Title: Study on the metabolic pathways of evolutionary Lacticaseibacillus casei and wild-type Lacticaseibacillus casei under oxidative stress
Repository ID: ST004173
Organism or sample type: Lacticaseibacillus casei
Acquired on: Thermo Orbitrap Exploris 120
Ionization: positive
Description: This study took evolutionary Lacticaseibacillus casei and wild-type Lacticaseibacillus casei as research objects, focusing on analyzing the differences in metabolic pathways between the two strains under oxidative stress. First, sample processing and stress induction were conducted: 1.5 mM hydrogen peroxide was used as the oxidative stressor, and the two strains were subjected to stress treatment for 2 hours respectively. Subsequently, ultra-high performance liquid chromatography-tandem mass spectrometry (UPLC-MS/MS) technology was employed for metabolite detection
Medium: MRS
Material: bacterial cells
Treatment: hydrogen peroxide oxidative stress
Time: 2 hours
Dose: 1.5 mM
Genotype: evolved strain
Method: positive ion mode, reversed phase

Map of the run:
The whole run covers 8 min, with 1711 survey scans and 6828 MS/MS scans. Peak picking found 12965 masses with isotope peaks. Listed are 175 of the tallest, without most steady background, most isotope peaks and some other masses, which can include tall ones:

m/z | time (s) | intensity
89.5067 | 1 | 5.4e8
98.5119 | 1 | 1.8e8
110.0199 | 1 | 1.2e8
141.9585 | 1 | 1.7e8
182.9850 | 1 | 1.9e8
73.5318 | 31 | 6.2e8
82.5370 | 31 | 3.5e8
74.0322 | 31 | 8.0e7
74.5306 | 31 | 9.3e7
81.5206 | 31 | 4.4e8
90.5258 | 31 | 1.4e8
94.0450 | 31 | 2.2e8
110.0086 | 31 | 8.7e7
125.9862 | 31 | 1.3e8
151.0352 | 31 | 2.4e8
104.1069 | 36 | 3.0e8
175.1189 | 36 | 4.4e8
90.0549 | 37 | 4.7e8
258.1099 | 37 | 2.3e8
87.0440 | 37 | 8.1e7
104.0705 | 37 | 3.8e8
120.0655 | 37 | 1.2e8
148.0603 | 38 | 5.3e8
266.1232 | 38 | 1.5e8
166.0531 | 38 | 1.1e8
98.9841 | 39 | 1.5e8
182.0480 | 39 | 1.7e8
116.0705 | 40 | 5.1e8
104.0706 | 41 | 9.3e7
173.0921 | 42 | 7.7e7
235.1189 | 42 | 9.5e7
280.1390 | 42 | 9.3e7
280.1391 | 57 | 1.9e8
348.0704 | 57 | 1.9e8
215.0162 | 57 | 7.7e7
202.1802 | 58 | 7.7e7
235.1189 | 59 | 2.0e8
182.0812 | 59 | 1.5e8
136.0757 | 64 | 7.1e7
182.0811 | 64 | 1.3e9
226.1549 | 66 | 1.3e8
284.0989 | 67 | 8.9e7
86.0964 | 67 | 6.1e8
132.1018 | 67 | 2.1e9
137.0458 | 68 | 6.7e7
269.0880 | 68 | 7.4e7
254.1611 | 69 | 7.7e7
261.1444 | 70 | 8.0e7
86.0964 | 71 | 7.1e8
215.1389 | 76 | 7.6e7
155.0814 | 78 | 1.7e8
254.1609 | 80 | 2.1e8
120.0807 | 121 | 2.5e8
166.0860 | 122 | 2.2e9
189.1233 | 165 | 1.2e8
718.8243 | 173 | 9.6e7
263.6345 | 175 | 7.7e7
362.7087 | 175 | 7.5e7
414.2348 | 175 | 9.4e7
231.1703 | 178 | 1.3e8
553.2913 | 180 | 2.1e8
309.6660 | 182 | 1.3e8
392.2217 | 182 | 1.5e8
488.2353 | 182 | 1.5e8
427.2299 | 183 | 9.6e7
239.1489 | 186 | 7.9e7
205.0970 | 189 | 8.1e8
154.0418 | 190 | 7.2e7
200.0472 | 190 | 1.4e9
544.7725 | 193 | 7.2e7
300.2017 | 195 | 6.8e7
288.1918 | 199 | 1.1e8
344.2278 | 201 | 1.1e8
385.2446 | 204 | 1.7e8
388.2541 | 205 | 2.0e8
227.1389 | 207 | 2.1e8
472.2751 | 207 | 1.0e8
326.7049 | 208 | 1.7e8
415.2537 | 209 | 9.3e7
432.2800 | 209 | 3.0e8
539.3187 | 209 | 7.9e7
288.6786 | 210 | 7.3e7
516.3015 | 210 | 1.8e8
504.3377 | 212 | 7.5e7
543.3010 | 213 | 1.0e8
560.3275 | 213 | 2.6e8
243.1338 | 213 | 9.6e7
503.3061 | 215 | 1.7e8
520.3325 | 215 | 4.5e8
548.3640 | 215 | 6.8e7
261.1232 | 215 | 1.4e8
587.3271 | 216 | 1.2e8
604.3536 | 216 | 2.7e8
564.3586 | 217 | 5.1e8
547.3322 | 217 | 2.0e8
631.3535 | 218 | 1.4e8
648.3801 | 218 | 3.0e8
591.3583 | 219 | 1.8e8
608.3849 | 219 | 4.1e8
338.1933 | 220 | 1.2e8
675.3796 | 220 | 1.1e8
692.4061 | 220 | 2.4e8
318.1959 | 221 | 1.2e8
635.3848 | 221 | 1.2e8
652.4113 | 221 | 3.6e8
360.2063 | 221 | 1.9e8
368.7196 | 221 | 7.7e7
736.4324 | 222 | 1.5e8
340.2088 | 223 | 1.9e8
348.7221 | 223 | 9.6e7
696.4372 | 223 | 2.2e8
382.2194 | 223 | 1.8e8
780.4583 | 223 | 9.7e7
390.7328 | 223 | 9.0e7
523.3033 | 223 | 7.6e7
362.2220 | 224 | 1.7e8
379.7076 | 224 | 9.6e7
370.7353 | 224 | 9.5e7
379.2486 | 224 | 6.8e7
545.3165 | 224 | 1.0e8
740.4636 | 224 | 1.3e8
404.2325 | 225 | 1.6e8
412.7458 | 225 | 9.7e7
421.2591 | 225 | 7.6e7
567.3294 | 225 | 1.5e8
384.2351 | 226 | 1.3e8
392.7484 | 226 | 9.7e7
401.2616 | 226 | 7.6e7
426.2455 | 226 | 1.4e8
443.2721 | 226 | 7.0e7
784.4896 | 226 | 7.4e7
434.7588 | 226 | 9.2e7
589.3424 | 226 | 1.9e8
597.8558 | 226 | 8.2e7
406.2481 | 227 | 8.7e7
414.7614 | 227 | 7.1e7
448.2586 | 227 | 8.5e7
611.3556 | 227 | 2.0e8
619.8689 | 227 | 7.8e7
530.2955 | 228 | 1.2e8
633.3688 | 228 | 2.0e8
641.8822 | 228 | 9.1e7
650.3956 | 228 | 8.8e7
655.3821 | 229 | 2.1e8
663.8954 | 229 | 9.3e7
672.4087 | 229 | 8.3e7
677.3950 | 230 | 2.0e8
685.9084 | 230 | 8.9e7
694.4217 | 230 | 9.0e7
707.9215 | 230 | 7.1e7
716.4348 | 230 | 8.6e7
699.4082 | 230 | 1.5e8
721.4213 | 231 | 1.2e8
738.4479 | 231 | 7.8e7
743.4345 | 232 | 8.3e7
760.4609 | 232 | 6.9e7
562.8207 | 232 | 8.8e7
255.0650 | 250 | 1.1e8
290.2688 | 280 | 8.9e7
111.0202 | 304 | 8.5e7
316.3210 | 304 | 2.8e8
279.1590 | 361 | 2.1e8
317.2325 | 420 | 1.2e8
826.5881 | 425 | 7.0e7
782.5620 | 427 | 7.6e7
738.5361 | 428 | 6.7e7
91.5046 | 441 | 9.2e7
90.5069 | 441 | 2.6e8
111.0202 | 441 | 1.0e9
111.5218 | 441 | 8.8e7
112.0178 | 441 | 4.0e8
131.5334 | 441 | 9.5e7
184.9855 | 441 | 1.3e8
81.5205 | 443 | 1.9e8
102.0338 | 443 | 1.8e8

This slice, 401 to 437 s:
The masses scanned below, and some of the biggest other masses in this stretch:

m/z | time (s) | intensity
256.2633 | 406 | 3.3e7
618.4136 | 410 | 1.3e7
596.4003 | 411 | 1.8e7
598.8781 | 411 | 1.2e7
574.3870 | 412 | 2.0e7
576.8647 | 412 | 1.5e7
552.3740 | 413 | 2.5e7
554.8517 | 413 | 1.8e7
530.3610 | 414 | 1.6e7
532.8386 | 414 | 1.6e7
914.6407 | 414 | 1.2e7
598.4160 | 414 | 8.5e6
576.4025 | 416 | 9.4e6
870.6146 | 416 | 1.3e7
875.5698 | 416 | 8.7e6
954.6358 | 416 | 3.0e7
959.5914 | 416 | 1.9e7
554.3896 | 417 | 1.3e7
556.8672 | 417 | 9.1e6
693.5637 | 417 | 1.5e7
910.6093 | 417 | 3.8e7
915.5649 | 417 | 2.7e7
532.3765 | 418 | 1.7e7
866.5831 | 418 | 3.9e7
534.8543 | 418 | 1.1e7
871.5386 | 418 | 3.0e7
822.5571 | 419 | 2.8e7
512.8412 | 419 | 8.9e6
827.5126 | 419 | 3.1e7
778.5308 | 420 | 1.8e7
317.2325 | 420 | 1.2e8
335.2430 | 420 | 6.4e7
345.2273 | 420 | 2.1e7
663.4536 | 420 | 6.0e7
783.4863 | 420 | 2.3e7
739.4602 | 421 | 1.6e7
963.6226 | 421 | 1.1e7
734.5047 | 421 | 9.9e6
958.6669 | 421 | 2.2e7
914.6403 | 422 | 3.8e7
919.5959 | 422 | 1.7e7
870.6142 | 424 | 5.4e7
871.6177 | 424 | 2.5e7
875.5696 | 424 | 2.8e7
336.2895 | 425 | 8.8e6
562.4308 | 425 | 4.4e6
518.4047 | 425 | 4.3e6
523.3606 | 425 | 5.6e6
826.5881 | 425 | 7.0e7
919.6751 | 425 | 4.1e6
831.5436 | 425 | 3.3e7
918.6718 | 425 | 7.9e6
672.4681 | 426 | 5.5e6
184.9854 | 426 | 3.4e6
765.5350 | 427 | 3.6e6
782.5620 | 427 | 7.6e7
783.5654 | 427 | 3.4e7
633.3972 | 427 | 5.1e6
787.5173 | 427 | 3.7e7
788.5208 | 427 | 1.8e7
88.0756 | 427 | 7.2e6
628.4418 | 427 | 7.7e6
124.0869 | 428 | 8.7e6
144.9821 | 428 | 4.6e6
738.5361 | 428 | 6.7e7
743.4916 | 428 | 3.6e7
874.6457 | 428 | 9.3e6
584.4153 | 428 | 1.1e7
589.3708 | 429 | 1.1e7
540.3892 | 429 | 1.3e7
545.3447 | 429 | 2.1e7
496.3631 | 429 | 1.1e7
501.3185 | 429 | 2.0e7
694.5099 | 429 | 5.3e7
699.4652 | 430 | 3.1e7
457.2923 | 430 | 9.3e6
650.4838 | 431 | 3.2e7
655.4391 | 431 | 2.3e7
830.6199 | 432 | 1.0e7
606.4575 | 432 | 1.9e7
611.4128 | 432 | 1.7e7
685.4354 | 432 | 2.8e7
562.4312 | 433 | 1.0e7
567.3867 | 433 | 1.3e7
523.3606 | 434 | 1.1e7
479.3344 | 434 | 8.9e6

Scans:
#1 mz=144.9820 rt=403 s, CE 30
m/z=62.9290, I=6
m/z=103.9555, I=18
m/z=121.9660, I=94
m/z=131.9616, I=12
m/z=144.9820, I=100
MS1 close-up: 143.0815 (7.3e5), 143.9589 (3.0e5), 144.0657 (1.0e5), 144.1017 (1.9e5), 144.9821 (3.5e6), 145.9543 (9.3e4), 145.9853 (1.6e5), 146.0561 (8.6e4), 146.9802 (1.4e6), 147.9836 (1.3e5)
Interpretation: Reads as inorganic or metal-containing ion.

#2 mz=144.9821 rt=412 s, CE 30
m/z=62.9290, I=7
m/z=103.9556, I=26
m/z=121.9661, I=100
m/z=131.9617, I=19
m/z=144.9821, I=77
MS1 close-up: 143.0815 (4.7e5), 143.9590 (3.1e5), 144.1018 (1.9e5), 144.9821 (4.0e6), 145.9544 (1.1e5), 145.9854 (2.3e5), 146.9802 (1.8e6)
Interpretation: Reads as inorganic or metal-containing ion.

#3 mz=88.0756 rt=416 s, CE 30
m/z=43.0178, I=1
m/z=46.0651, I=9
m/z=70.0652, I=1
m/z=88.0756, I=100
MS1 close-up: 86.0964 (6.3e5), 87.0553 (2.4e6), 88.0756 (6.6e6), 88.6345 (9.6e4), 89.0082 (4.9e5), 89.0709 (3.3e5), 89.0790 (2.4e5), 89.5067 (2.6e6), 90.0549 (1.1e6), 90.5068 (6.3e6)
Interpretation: C4H10NO+; most likely C4H9NO as [M+H]+. No structure assigned.
Possible structures for C4H9NO [M+H]+ (probability): Dimethylacetamide, CC(=O)N(C)C: 37%; N-ethylacetamide, CCNC(C)=O: 11%; none of these: 52%
Peaks: 43.0178 C2H3O+; 46.0651 C2H8N+; 70.0652 C4H8N+; 88.0756 precursor

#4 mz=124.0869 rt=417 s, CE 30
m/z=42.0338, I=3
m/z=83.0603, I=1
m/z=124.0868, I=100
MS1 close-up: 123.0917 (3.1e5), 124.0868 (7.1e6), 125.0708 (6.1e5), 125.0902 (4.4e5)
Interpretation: Ion formula C6H10N3+; adduct and structure open.
Peaks: 42.0338 C2H4N+; 83.0603 C4H7N2+; 124.0868 precursor

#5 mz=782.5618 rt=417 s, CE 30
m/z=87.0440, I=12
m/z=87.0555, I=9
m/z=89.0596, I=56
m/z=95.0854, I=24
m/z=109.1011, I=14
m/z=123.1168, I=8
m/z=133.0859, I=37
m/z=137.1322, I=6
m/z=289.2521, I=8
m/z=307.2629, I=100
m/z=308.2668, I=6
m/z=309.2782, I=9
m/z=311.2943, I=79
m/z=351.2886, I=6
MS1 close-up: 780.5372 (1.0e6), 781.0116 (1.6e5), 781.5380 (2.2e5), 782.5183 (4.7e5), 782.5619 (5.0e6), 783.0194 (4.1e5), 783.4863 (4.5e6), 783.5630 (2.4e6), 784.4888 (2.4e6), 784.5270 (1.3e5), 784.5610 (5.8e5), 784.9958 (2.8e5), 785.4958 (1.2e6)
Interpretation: Fragments with one fitting formula: 137.1322 C10H17+, 133.0859 C6H13O3+, 123.1168 C9H15+, 109.1011 C8H13+, 95.0854 C7H11+, 89.0596 C4H9O2+, 87.0555 C3H7N2O+, 87.0440 C4H7O2+. Often a marker: 133.0859 (polyethylene glycol unit), 89.0596 (polyethylene glycol unit); isomers are possible.

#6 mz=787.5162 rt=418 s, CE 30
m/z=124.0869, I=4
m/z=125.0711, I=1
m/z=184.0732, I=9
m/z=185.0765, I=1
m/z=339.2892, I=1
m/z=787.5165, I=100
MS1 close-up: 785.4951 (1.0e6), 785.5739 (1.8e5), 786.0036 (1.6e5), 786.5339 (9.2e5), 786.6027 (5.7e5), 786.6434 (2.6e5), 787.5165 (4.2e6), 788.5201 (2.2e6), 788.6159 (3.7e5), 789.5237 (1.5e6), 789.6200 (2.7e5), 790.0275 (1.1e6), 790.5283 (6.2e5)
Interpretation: Fragments with one fitting formula: 125.0711 C6H9N2O+, 124.0869 C6H10N3+.

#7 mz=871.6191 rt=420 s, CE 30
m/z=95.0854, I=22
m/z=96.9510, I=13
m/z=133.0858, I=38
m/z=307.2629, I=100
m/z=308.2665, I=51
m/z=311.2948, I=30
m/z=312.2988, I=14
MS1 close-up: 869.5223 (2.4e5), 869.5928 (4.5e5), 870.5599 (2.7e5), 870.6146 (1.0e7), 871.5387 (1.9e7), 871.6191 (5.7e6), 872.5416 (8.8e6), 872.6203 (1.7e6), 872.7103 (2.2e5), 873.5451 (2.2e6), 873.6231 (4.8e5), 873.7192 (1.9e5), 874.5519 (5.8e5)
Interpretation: Fragments with one fitting formula: 133.0858 C6H13O3+, 95.0854 C7H11+. Often a marker: 133.0858 (polyethylene glycol unit); isomers are possible. The spectrum may be mixed.

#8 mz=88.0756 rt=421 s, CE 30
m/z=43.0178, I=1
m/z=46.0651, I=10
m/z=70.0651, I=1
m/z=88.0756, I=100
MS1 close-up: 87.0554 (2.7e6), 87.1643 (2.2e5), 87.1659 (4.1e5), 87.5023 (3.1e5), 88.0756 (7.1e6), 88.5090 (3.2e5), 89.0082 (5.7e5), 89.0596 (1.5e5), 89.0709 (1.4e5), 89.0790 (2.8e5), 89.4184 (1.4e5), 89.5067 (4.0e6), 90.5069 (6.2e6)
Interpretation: C4H10NO+; most likely C4H9NO as [M+H]+. No structure assigned.
Possible structures for C4H9NO [M+H]+ (probability): Dimethylacetamide, CC(=O)N(C)C: 37%; N-ethylacetamide, CCNC(C)=O: 11%; none of these: 52%
Peaks: 43.0178 C2H3O+; 46.0651 C2H8N+; 70.0651 C4H8N+; 88.0756 precursor

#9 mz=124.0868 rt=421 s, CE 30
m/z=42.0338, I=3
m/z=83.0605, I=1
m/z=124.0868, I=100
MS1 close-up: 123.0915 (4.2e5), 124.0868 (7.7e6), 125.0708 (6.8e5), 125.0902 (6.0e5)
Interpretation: Ion formula C6H10N3+; adduct and structure open.
Peaks: 42.0338 C2H4N+; 83.0605 C4H7N2+; 124.0868 precursor

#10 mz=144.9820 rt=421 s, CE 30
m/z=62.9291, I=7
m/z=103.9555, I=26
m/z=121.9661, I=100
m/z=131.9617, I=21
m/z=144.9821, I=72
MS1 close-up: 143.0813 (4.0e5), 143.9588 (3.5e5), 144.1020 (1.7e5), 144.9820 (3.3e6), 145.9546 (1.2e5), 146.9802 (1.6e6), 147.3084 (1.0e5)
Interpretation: Reads as inorganic or metal-containing ion.

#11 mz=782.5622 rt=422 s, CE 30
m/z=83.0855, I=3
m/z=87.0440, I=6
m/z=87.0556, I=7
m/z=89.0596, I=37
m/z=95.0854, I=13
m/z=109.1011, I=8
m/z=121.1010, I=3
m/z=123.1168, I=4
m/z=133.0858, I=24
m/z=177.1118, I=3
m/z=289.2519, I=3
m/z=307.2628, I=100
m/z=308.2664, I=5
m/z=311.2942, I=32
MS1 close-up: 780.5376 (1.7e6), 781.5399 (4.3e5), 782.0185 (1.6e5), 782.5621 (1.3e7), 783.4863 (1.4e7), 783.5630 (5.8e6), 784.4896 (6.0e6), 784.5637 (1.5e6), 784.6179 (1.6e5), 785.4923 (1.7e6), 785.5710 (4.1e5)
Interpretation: C40H80NO13+; most likely C40H76O13 as [M+NH4]+. No structure assigned. This scan alone may not settle the call.
Possible structures for C40H76O13 [M+NH4]+ (probability): CCCCCC=CCC=CCCCCCCCC(=O)OCCOCCOCCOCCOCCOCCOCCOCCOCCOCCOCCO (in silico): 14%; none of these: 86%
Peaks: 87.0440 C4H7O2+; 89.0596 C4H9O2+; 95.0854 C7H11+; 109.1011 C8H13+; 133.0858 C6H13O3+; 307.2628 C20H35O2+; 311.2942 C20H39O2+

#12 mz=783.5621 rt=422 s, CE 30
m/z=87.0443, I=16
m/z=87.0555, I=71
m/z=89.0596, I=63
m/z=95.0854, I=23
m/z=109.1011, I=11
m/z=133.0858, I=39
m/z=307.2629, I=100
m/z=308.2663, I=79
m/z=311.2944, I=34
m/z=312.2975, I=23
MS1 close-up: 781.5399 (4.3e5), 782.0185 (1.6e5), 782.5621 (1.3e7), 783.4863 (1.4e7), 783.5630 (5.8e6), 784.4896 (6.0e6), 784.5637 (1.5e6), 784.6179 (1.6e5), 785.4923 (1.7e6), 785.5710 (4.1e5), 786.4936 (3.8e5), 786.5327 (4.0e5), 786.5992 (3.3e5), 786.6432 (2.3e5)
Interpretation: Fragments with one fitting formula: 133.0858 C6H13O3+, 109.1011 C8H13+, 95.0854 C7H11+, 89.0596 C4H9O2+, 87.0555 C3H7N2O+, 87.0443 C4H7O2+. Often a marker: 133.0858 (polyethylene glycol unit), 89.0596 (polyethylene glycol unit); isomers are possible. The spectrum may be mixed.

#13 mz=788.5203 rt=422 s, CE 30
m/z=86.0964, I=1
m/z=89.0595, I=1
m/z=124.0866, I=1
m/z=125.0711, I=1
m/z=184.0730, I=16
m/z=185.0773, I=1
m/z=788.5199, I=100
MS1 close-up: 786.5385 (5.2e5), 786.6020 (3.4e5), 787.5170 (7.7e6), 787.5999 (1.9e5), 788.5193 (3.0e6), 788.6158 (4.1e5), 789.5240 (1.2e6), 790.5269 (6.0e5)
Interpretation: Formula only (level 4): ion C45H75NO8P+; adduct uncertain.
Peaks: 184.0730 C5H15NO4P+; 788.5199 precursor

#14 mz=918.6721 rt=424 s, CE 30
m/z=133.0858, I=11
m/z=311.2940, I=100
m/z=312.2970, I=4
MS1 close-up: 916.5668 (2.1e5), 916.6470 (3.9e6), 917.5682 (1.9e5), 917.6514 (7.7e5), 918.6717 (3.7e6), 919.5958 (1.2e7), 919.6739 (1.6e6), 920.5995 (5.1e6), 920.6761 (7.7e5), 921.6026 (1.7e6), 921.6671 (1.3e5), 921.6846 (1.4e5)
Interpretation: [M+NH4]+ of C46H92O16; a weak lead is CCCCCCCCCCCCCCCCCC(=O)OCCOCCOCCOCCOCCOCCOCCOCCOCCOCCOCCOCCOCCOCCO or something close to it.
Peaks: 133.0858 C6H13O3+; 311.2940 C20H39O2+

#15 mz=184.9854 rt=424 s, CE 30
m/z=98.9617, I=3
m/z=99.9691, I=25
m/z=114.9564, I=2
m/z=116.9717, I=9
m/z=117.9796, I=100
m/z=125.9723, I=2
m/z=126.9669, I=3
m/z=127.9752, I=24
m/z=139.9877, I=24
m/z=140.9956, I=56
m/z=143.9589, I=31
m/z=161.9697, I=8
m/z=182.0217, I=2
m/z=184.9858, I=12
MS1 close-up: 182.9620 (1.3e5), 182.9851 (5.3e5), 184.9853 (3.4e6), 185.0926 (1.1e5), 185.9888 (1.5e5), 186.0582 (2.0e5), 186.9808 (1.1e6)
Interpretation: Reads as inorganic or metal-containing ion.

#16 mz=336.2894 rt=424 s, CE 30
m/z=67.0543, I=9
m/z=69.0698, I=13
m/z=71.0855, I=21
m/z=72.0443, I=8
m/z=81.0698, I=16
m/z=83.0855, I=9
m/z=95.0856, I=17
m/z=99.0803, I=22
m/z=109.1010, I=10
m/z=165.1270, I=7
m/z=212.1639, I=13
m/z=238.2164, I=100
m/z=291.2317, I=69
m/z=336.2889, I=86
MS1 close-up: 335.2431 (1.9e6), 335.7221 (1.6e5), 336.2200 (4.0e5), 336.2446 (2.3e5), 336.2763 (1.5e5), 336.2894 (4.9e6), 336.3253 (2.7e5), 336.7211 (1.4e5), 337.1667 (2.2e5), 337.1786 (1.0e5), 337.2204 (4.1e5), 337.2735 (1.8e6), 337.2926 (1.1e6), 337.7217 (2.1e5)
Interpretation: C21H38NO2+; most likely C21H37NO2 as [M+H]+. No structure assigned.
Peaks: 67.0543 C5H7+; 69.0698 C5H9+; 71.0855 C5H11+; 72.0443 C3H6NO+; 81.0698 C6H9+; 83.0855 C6H11+; 95.0856 C7H11+; 99.0803 C6H11O+; 109.1010 C8H13+; 165.1270 C11H17O+; 212.1639 C12H22NO2+; 238.2164 C15H28NO+; 291.2317 C19H31O2+; 336.2889 precursor

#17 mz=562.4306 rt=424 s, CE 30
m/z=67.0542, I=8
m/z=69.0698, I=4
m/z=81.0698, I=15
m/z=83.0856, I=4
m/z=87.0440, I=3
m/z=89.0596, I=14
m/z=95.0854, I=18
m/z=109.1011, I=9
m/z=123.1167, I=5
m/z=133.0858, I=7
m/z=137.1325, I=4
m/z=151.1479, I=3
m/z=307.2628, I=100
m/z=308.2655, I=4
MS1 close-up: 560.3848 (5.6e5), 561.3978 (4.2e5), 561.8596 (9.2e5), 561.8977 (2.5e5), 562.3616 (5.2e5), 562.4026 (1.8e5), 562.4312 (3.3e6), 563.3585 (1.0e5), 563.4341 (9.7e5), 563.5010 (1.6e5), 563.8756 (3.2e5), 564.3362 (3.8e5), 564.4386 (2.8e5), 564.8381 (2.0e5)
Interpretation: [M+NH4]+ of C30H56O8; a weak lead is CCCCCC=CCC=CCCCCCCCC(=O)OCCOCCOCCOCCOCCOCCO or something close to it.
Peaks: 67.0542 C5H7+; 81.0698 C6H9+; 95.0854 C7H11+; 109.1011 C8H13+; 123.1167 C9H15+; 137.1325 C10H17+; 307.2628 C20H35O2+

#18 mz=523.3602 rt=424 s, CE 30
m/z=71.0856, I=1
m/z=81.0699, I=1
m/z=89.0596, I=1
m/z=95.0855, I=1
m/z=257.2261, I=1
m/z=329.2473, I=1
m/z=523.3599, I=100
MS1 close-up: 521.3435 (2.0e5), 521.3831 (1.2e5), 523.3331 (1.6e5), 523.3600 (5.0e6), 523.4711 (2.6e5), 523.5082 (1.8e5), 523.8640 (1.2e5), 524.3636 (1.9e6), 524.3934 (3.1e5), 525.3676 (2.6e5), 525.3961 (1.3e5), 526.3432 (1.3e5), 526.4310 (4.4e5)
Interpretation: C28H52NaO7+; most likely C28H52O7 as [M+Na]+. No structure assigned. This ion alone may not settle the call.
Peaks: 71.0856 C5H11+; 81.0699 C6H9+; 95.0855 C7H11+; 257.2261 C19H29+; 523.3599 precursor

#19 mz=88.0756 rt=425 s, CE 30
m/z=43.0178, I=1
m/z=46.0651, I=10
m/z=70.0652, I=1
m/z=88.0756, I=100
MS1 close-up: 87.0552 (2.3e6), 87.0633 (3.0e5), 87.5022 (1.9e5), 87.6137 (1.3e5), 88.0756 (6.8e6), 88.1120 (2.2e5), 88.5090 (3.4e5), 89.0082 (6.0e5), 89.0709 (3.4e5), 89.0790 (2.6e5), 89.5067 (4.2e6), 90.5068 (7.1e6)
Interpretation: C4H10NO+; most likely C4H9NO as [M+H]+. No structure assigned.
Possible structures for C4H9NO [M+H]+ (probability): Dimethylacetamide, CC(=O)N(C)C: 37%; N-ethylacetamide, CCNC(C)=O: 11%; none of these: 52%
Peaks: 43.0178 C2H3O+; 46.0651 C2H8N+; 70.0652 C4H8N+; 88.0756 precursor

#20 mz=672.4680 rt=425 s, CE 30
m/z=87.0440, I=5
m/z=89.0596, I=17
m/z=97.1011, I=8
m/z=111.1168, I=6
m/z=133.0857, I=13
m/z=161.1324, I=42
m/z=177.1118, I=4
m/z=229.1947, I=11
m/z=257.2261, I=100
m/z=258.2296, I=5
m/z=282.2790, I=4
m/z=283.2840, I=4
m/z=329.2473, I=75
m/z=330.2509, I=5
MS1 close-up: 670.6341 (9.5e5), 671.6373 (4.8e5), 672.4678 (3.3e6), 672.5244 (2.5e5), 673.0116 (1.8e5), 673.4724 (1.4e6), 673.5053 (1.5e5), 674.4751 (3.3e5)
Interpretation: C36H66NO10+; most likely C36H62O10 as [M+NH4]+. No structure assigned.
Peaks: 87.0440 C4H7O2+; 97.1011 C7H13+; 111.1168 C8H15+; 161.1324 C12H17+; 229.1947 C17H25+; 257.2261 C19H29+; 282.2790 C18H36NO+; 329.2473 C22H33O2+

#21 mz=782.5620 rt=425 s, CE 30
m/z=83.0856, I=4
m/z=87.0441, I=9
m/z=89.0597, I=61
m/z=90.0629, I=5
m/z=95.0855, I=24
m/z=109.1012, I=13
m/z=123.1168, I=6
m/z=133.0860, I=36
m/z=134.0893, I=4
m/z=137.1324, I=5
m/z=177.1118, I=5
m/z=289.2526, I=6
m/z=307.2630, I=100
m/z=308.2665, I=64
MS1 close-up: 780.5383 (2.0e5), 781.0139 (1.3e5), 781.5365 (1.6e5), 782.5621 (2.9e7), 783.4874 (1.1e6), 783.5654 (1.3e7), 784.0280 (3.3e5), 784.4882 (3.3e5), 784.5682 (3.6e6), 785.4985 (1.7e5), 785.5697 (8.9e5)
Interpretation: C40H80NO13+; most likely C40H76O13 as [M+NH4]+. No structure assigned. This scan alone may not settle the call.
Possible structures for C40H76O13 [M+NH4]+ (probability): CCCCCC=CCC=CCCCCCCCC(=O)OCCOCCOCCOCCOCCOCCOCCOCCOCCOCCOCCO (in silico): 14%; none of these: 86%
Peaks: 83.0856 C6H11+; 87.0441 C4H7O2+; 89.0597 C4H9O2+; 95.0855 C7H11+; 109.1012 C8H13+; 123.1168 C9H15+; 133.0860 C6H13O3+; 137.1324 C10H17+; 177.1118 C8H17O4+; 289.2526 C20H33O+; 307.2630 C20H35O2+

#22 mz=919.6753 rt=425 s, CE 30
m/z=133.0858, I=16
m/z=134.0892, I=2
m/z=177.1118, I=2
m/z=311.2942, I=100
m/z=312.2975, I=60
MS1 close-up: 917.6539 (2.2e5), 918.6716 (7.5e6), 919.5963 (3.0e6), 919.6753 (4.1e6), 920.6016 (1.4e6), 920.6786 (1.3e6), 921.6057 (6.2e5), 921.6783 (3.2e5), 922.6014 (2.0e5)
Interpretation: [M+NH4]+ of C46H92O16; a weak lead is CCCCCCCCCCCCCCCCCC(=O)OCCOCCOCCOCCOCCOCCOCCOCCOCCOCCOCCOCCOCCOCCO or something close to it. The selected precursor is its M+1 isotope peak.

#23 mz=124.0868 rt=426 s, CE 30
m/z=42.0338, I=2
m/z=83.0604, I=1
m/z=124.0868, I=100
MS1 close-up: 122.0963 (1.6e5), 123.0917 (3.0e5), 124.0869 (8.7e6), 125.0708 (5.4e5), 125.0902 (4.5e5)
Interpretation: Ion formula C6H10N3+; adduct and structure open.
Peaks: 42.0338 C2H4N+; 83.0604 C4H7N2+; 124.0868 precursor

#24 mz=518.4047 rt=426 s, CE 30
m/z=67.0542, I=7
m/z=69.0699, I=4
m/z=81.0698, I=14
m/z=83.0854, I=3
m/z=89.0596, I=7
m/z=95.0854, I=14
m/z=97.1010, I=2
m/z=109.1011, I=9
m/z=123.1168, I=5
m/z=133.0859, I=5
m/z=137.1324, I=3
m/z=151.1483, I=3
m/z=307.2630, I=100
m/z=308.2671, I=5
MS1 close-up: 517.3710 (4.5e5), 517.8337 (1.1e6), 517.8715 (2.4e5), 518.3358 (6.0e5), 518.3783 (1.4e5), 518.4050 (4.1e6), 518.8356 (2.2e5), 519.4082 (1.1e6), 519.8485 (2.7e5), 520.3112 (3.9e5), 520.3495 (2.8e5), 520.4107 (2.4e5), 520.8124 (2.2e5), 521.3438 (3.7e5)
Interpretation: Appears at about the same time as scan 18, and together they fit one molecule, C28H52O7, as [M+Na]+ there and [M+NH4]+ here. That would make the ion C28H56NO7+.

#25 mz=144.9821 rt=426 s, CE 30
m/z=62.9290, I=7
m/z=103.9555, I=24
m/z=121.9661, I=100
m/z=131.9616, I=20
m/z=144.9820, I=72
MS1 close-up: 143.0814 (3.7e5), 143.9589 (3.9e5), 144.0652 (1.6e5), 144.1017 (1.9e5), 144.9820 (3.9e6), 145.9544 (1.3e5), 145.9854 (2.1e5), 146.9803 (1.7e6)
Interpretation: Reads as inorganic or metal-containing ion.

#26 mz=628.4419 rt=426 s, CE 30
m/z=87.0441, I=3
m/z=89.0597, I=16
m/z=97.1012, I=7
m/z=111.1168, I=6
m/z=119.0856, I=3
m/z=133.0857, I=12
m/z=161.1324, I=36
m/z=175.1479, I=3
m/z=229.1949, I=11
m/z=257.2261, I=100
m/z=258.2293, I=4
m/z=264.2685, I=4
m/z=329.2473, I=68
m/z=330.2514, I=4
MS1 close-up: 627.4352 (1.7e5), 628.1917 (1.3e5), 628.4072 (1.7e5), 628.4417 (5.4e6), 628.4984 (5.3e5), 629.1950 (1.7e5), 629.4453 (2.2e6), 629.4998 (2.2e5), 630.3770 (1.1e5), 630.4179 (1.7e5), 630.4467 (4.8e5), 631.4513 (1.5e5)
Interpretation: C34H62NO9+; most likely C34H58O9 as [M+NH4]+. No structure assigned.
Possible structures for C34H58O9 [M+NH4]+ (probability): CC(C)C1=CC2=CCC3C(C)(C(=O)OCCOCCOCCOCCOCCOCCOCCO)CCCC3(C)C2CC1 (in silico): 17%; none of these: 83%
Peaks: 97.1012 C7H13+; 111.1168 C8H15+; 161.1324 C12H17+; 229.1949 C17H25+; 257.2261 C19H29+; 264.2685 C18H34N+; 329.2473 C22H33O2+

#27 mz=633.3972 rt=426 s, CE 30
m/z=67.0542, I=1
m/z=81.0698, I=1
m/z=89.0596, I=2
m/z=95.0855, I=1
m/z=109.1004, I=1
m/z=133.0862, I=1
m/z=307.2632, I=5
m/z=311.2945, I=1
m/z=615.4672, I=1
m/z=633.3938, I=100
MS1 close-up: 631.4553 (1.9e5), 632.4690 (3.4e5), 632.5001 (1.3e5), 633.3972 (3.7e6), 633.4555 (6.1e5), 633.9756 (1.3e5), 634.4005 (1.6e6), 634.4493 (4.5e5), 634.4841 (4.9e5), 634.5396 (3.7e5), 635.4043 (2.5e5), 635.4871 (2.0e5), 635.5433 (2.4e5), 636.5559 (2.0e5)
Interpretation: Comes out with scan 26, and together they fit one molecule, C34H58O9, as [M+NH4]+ there and [M+Na]+ here. The ion is then C34H58NaO9+.
Peaks: 67.0542 C5H7+; 81.0698 C6H9+; 95.0855 C7H11+; 109.1004 C8H13+; 307.2632 C20H35O2+; 311.2945 C20H39O2+; 633.3938 precursor

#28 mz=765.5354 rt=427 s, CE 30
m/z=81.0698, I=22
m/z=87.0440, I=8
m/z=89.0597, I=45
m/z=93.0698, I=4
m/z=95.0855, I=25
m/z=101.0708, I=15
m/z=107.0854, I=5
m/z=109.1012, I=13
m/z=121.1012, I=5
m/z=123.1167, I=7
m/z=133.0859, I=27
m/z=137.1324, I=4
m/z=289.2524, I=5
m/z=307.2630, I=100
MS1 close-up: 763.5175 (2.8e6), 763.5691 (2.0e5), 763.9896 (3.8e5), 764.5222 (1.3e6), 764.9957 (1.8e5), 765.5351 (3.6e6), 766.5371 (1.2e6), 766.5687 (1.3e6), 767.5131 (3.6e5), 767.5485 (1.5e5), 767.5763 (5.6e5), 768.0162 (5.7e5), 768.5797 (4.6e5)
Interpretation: Comes out with scan 11, and the two masses fit one molecule, C40H76O13, as [M+NH4]+ there and [M+H]+ here. So this ion is probably C40H77O13+.
Peaks: 81.0698 C6H9+; 87.0440 C4H7O2+; 89.0597 C4H9O2+; 93.0698 C7H9+; 95.0855 C7H11+; 107.0854 C8H11+; 109.1012 C8H13+; 121.1012 C9H13+; 123.1167 C9H15+; 133.0859 C6H13O3+; 137.1324 C10H17+; 289.2524 C20H33O+; 307.2630 C20H35O2+

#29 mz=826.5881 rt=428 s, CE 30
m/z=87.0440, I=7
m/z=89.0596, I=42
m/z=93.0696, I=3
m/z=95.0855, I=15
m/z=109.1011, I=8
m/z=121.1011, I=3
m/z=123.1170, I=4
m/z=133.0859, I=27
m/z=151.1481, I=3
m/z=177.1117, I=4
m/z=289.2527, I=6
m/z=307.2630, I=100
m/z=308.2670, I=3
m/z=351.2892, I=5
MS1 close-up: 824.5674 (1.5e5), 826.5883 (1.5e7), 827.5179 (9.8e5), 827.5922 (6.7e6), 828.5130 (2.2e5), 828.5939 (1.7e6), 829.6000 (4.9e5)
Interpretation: C42H84NO14+; most likely C42H80O14 as [M+NH4]+. No structure assigned.
Possible structures for C42H80O14 [M+NH4]+ (probability): CCCCCC=CCC=CCCCCCCCC(=O)OCCOCCOCCOCCOCCOCCOCCOCCOCCOCCOCCOCCO (in silico): 18%; none of these: 82%
Peaks: 87.0440 C4H7O2+; 89.0596 C4H9O2+; 95.0855 C7H11+; 109.1011 C8H13+; 123.1170 C9H15+; 133.0859 C6H13O3+; 177.1117 C8H17O4+; 289.2527 C20H33O+; 307.2630 C20H35O2+; 351.2892 C22H39O3+

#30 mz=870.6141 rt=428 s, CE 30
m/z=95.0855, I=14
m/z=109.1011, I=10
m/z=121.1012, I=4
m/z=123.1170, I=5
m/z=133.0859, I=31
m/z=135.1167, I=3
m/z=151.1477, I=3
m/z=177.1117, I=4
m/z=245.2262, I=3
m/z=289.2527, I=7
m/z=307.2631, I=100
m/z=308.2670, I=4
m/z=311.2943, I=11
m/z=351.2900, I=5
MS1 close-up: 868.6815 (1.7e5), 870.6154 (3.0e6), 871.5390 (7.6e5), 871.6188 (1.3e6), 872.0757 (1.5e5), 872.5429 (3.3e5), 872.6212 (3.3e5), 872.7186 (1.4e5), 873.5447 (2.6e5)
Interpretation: Fragments with one fitting formula: 133.0859 C6H13O3+, 123.1170 C9H15+, 109.1011 C8H13+, 95.0855 C7H11+. Often a marker: 133.0859 (polyethylene glycol unit); isomers are possible.

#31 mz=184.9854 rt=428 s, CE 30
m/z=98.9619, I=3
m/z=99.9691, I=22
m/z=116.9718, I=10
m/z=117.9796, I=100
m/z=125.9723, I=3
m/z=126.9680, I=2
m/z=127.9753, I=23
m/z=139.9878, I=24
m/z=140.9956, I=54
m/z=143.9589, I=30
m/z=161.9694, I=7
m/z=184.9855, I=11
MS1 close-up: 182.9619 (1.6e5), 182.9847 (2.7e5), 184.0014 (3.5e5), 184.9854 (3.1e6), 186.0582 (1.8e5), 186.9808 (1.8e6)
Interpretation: Reads as inorganic or metal-containing ion.

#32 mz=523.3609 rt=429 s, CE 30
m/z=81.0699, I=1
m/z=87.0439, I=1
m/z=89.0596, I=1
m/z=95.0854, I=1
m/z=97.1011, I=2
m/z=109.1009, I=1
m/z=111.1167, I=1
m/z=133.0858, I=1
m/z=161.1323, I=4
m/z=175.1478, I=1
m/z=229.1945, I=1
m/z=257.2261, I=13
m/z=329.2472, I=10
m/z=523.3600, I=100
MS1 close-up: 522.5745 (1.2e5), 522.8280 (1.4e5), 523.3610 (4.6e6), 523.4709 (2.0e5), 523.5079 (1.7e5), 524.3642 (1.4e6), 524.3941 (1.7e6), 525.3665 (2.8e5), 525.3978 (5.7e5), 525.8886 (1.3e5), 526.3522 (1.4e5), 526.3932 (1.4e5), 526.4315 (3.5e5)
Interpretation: C28H52NaO7+; most likely C28H52O7 as [M+Na]+. No structure assigned. This ion alone may not settle the call.
Peaks: 81.0699 C6H9+; 87.0439 C4H7O2+; 95.0854 C7H11+; 97.1011 C7H13+; 109.1009 C8H13+; 111.1167 C8H15+; 161.1323 C12H17+; 175.1478 C13H19+; 229.1945 C17H25+; 257.2261 C19H29+; 523.3600 precursor

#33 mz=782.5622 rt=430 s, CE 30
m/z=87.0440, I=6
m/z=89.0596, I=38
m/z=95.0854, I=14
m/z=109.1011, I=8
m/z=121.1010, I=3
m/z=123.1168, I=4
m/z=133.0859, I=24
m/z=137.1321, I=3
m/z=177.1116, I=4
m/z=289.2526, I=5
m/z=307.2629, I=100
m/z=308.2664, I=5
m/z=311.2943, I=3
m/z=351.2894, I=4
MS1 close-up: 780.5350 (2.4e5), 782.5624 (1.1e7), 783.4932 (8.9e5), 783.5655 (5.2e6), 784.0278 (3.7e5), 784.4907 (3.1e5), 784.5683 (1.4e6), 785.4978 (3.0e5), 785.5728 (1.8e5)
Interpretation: C40H80NO13+; most likely C40H76O13 as [M+NH4]+. No structure assigned.
Possible structures for C40H76O13 [M+NH4]+ (probability): CCCCCC=CCC=CCCCCCCCC(=O)OCCOCCOCCOCCOCCOCCOCCOCCOCCOCCOCCO (in silico): 20%; none of these: 80%
Peaks: 87.0440 C4H7O2+; 89.0596 C4H9O2+; 95.0854 C7H11+; 109.1011 C8H13+; 133.0859 C6H13O3+; 177.1116 C8H17O4+; 289.2526 C20H33O+; 307.2629 C20H35O2+

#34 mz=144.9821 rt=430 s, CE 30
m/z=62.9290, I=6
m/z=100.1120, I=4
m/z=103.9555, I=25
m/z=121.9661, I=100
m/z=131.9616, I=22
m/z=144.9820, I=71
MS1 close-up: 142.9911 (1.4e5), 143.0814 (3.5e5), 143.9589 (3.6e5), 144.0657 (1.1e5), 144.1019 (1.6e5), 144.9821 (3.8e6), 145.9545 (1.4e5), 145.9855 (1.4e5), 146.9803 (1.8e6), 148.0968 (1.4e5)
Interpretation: Reads as inorganic or metal-containing ion.

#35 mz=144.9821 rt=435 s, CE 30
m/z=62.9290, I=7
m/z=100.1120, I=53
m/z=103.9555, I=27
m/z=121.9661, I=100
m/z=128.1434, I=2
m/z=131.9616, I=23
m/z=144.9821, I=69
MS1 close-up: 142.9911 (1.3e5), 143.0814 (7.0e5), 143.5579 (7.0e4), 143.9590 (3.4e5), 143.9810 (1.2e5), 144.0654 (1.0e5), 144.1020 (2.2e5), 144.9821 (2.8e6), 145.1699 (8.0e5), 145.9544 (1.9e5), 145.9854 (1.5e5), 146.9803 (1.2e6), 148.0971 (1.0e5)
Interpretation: Reads as inorganic or metal-containing ion. This scan alone may not settle the call.

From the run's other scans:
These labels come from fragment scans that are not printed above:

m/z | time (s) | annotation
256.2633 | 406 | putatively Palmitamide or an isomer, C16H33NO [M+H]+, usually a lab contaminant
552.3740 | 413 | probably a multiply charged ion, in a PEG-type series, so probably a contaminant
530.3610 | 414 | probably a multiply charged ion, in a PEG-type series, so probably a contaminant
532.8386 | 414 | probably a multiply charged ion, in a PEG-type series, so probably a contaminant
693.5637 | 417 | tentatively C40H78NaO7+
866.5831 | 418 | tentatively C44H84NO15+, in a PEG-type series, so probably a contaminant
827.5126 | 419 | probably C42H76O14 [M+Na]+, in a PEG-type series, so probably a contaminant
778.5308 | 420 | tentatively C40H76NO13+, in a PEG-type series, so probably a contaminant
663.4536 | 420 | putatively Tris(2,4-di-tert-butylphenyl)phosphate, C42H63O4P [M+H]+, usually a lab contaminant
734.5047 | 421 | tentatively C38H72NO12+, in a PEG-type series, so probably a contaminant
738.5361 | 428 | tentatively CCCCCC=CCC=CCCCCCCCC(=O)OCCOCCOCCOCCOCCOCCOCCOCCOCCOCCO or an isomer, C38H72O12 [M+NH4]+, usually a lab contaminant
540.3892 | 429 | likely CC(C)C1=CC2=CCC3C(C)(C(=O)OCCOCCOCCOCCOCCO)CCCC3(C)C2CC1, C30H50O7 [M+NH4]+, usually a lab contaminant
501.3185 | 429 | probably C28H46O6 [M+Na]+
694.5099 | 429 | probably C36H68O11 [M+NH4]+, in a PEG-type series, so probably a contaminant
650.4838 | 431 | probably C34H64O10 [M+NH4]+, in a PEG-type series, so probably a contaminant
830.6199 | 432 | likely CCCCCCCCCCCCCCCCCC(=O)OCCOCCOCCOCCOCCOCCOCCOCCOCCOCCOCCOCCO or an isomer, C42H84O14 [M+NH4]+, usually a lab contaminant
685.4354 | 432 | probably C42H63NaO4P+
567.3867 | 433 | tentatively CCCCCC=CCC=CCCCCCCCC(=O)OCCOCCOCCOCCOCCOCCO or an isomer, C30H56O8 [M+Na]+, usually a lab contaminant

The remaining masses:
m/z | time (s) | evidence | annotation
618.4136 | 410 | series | probably an ethoxylated polymer, one of a series 44.026 Da apart in neutral mass
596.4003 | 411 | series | probably an ethoxylated polymer, one of a series 44.026 Da apart in neutral mass
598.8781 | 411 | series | probably an ethoxylated polymer, one of a series 44.026 Da apart in neutral mass
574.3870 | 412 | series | probably an ethoxylated polymer, one of a series 44.026 Da apart in neutral mass
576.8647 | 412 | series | probably an ethoxylated polymer, one of a series 44.026 Da apart in neutral mass
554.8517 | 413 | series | probably an ethoxylated polymer, one of a series 44.026 Da apart in neutral mass
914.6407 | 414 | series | probably an ethoxylated polymer, one of a series 44.026 Da apart in neutral mass
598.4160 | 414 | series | probably an ethoxylated polymer, one of a series 44.026 Da apart in neutral mass
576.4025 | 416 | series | probably an ethoxylated polymer, one of a series 44.026 Da apart in neutral mass
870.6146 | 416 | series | probably an ethoxylated polymer, one of a series 44.026 Da apart in neutral mass
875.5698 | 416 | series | probably an ethoxylated polymer, one of a series 44.026 Da apart in neutral mass
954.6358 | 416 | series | probably an ethoxylated polymer, one of a series 44.026 Da apart in neutral mass
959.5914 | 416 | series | probably an ethoxylated polymer, one of a series 44.026 Da apart in neutral mass
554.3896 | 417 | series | probably an ethoxylated polymer, one of a series 44.026 Da apart in neutral mass
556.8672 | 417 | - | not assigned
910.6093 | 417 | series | probably an ethoxylated polymer, one of a series 44.026 Da apart in neutral mass
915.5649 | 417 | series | probably an ethoxylated polymer, one of a series 44.026 Da apart in neutral mass
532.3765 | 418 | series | probably an ethoxylated polymer, one of a series 44.026 Da apart in neutral mass
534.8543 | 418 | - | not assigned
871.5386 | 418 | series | probably an ethoxylated polymer, one of a series 44.026 Da apart in neutral mass
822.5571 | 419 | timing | probably [M+NH4]+ of the molecule that gives 827.5126 (C42H76O14), in a PEG-type series, so probably a contaminant
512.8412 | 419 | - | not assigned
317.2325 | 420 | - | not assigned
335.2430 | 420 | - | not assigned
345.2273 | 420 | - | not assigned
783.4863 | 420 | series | probably an ethoxylated polymer, one of a series 44.026 Da apart in neutral mass
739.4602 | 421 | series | probably an ethoxylated polymer, one of a series 44.026 Da apart in neutral mass
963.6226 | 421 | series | probably an ethoxylated polymer, one of a series 44.026 Da apart in neutral mass
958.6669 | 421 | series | probably an ethoxylated polymer, one of a series 44.026 Da apart in neutral mass
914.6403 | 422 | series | probably an ethoxylated polymer, one of a series 44.026 Da apart in neutral mass
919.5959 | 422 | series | probably an ethoxylated polymer, one of a series 44.026 Da apart in neutral mass
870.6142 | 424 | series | probably an ethoxylated polymer, one of a series 44.026 Da apart in neutral mass
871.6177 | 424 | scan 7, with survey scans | probably an isotope peak of 870.6142
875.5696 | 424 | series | probably an ethoxylated polymer, one of a series 44.026 Da apart in neutral mass
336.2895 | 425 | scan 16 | probably C21H37NO2 [M+H]+
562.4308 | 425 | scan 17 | tentatively CCCCCC=CCC=CCCCCCCCC(=O)OCCOCCOCCOCCOCCOCCO or an isomer, C30H56O8 [M+NH4]+, usually a lab contaminant
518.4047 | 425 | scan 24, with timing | probably [M+NH4]+ of the molecule that gives 523.3606 (C28H52O7)
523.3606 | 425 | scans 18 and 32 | probably C28H52O7 [M+Na]+
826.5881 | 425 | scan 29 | probably C42H80O14 [M+NH4]+, in a PEG-type series, so probably a contaminant
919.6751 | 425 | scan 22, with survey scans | probably an isotope peak of 918.6718
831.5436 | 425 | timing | probably [M+Na]+ of the molecule that gives 826.5881 (C42H80O14), in a PEG-type series, so probably a contaminant
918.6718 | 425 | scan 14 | tentatively CCCCCCCCCCCCCCCCCC(=O)OCCOCCOCCOCCOCCOCCOCCOCCOCCOCCOCCOCCOCCOCCO or an isomer, C46H92O16 [M+NH4]+, usually a lab contaminant
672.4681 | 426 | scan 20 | probably C36H62O10 [M+NH4]+
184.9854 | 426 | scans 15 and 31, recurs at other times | probably an inorganic or metal-containing ion (perhaps background, or a peak's tail)
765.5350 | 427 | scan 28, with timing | probably [M+H]+ of the molecule that gives 782.5620 (C40H76O13), in a PEG-type series, so probably a contaminant
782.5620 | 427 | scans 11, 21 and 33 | probably C40H76O13 [M+NH4]+, in a PEG-type series, so probably a contaminant
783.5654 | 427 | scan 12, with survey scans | probably an isotope peak of 782.5620
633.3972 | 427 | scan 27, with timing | probably [M+Na]+ of the molecule that gives 628.4418 (C34H58O9)
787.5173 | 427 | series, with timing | probably [M+Na]+ of the molecule that gives 782.5620 (C40H76O13), in a PEG-type series, so probably a contaminant
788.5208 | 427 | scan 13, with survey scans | probably an isotope peak of 787.5173, and not the ion that its scan alone suggests
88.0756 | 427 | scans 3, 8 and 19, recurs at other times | probably C4H9NO [M+H]+ (perhaps background, or a peak's tail)
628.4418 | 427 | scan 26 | probably C34H58O9 [M+NH4]+
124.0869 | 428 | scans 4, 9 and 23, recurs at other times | C6H10N3+ (perhaps background, or a peak's tail)
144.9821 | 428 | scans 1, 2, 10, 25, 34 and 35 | probably an inorganic or metal-containing ion
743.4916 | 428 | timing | probably [M+Na]+ of the molecule that gives 738.5361 (C38H72O12), usually a lab contaminant
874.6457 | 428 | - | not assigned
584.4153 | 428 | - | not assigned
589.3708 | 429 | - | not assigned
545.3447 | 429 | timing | probably [M+Na]+ of the molecule that gives 540.3892 (C30H50O7), usually a lab contaminant
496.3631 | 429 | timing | probably [M+NH4]+ of the molecule that gives 501.3185 (C28H46O6)
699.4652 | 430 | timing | probably [M+Na]+ of the molecule that gives 694.5099 (C36H68O11), in a PEG-type series, so probably a contaminant
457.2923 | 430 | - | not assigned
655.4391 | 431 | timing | probably [M+Na]+ of the molecule that gives 650.4838 (C34H64O10), in a PEG-type series, so probably a contaminant
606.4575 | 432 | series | probably an ethoxylated polymer, one of a series 44.026 Da apart in neutral mass
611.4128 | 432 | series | probably an ethoxylated polymer, one of a series 44.026 Da apart in neutral mass
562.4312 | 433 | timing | probably [M+NH4]+ of the molecule that gives 567.3867 (tentatively CCCCCC=CCC=CCCCCCCCC(=O)OCCOCCOCCOCCOCCOCCO or an isomer), usually a lab contaminant
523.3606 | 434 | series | probably an ethoxylated polymer, one of a series 44.026 Da apart in neutral mass
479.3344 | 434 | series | probably an ethoxylated polymer, one of a series 44.026 Da apart in neutral mass

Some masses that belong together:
- At 419 s, 2 masses probably come from one molecule, C42H76O14, in a PEG-type series, so probably a contaminant: 827.5126 [M+Na]+ and 822.5571 [M+NH4]+.
- At 425 s, 2 masses probably come from one molecule, C42H80O14, in a PEG-type series, so probably a contaminant: 826.5881 [M+NH4]+ and 831.5436 [M+Na]+.
- At 425 s, 2 masses probably come from one molecule, C28H52O7: 523.3606 [M+Na]+ and 518.4047 [M+NH4]+.
- At 427 s, 3 masses probably come from one molecule, C40H76O13, in a PEG-type series, so probably a contaminant: 782.5620 [M+NH4]+, 765.5350 [M+H]+ and 787.5173 [M+Na]+.
- At 427 s, 2 masses probably come from one molecule, C34H58O9: 628.4418 [M+NH4]+ and 633.3972 [M+Na]+.
- At 428 s, 2 masses probably come from one molecule, tentatively CCCCCC=CCC=CCCCCCCCC(=O)OCCOCCOCCOCCOCCOCCOCCOCCOCCOCCO or an isomer (C38H72O12), usually a lab contaminant: 738.5361 [M+NH4]+ and 743.4916 [M+Na]+.
- At 429 s, 2 masses probably come from one molecule, likely CC(C)C1=CC2=CCC3C(C)(C(=O)OCCOCCOCCOCCOCCO)CCCC3(C)C2CC1 (C30H50O7), usually a lab contaminant: 540.3892 [M+NH4]+ and 545.3447 [M+Na]+.
- At 429 s, 2 masses probably come from one molecule, C36H68O11, in a PEG-type series, so probably a contaminant: 694.5099 [M+NH4]+ and 699.4652 [M+Na]+.
- At 429 s, 2 masses probably come from one molecule, C28H46O6: 501.3185 [M+Na]+ and 496.3631 [M+NH4]+.
- At 431 s, 2 masses probably come from one molecule, C34H64O10, in a PEG-type series, so probably a contaminant: 650.4838 [M+NH4]+ and 655.4391 [M+Na]+.
- At 433 s, 2 masses probably come from one molecule, tentatively CCCCCC=CCC=CCCCCCCCC(=O)OCCOCCOCCOCCOCCOCCO or an isomer (C30H56O8), usually a lab contaminant: 567.3867 [M+Na]+ and 562.4312 [M+NH4]+.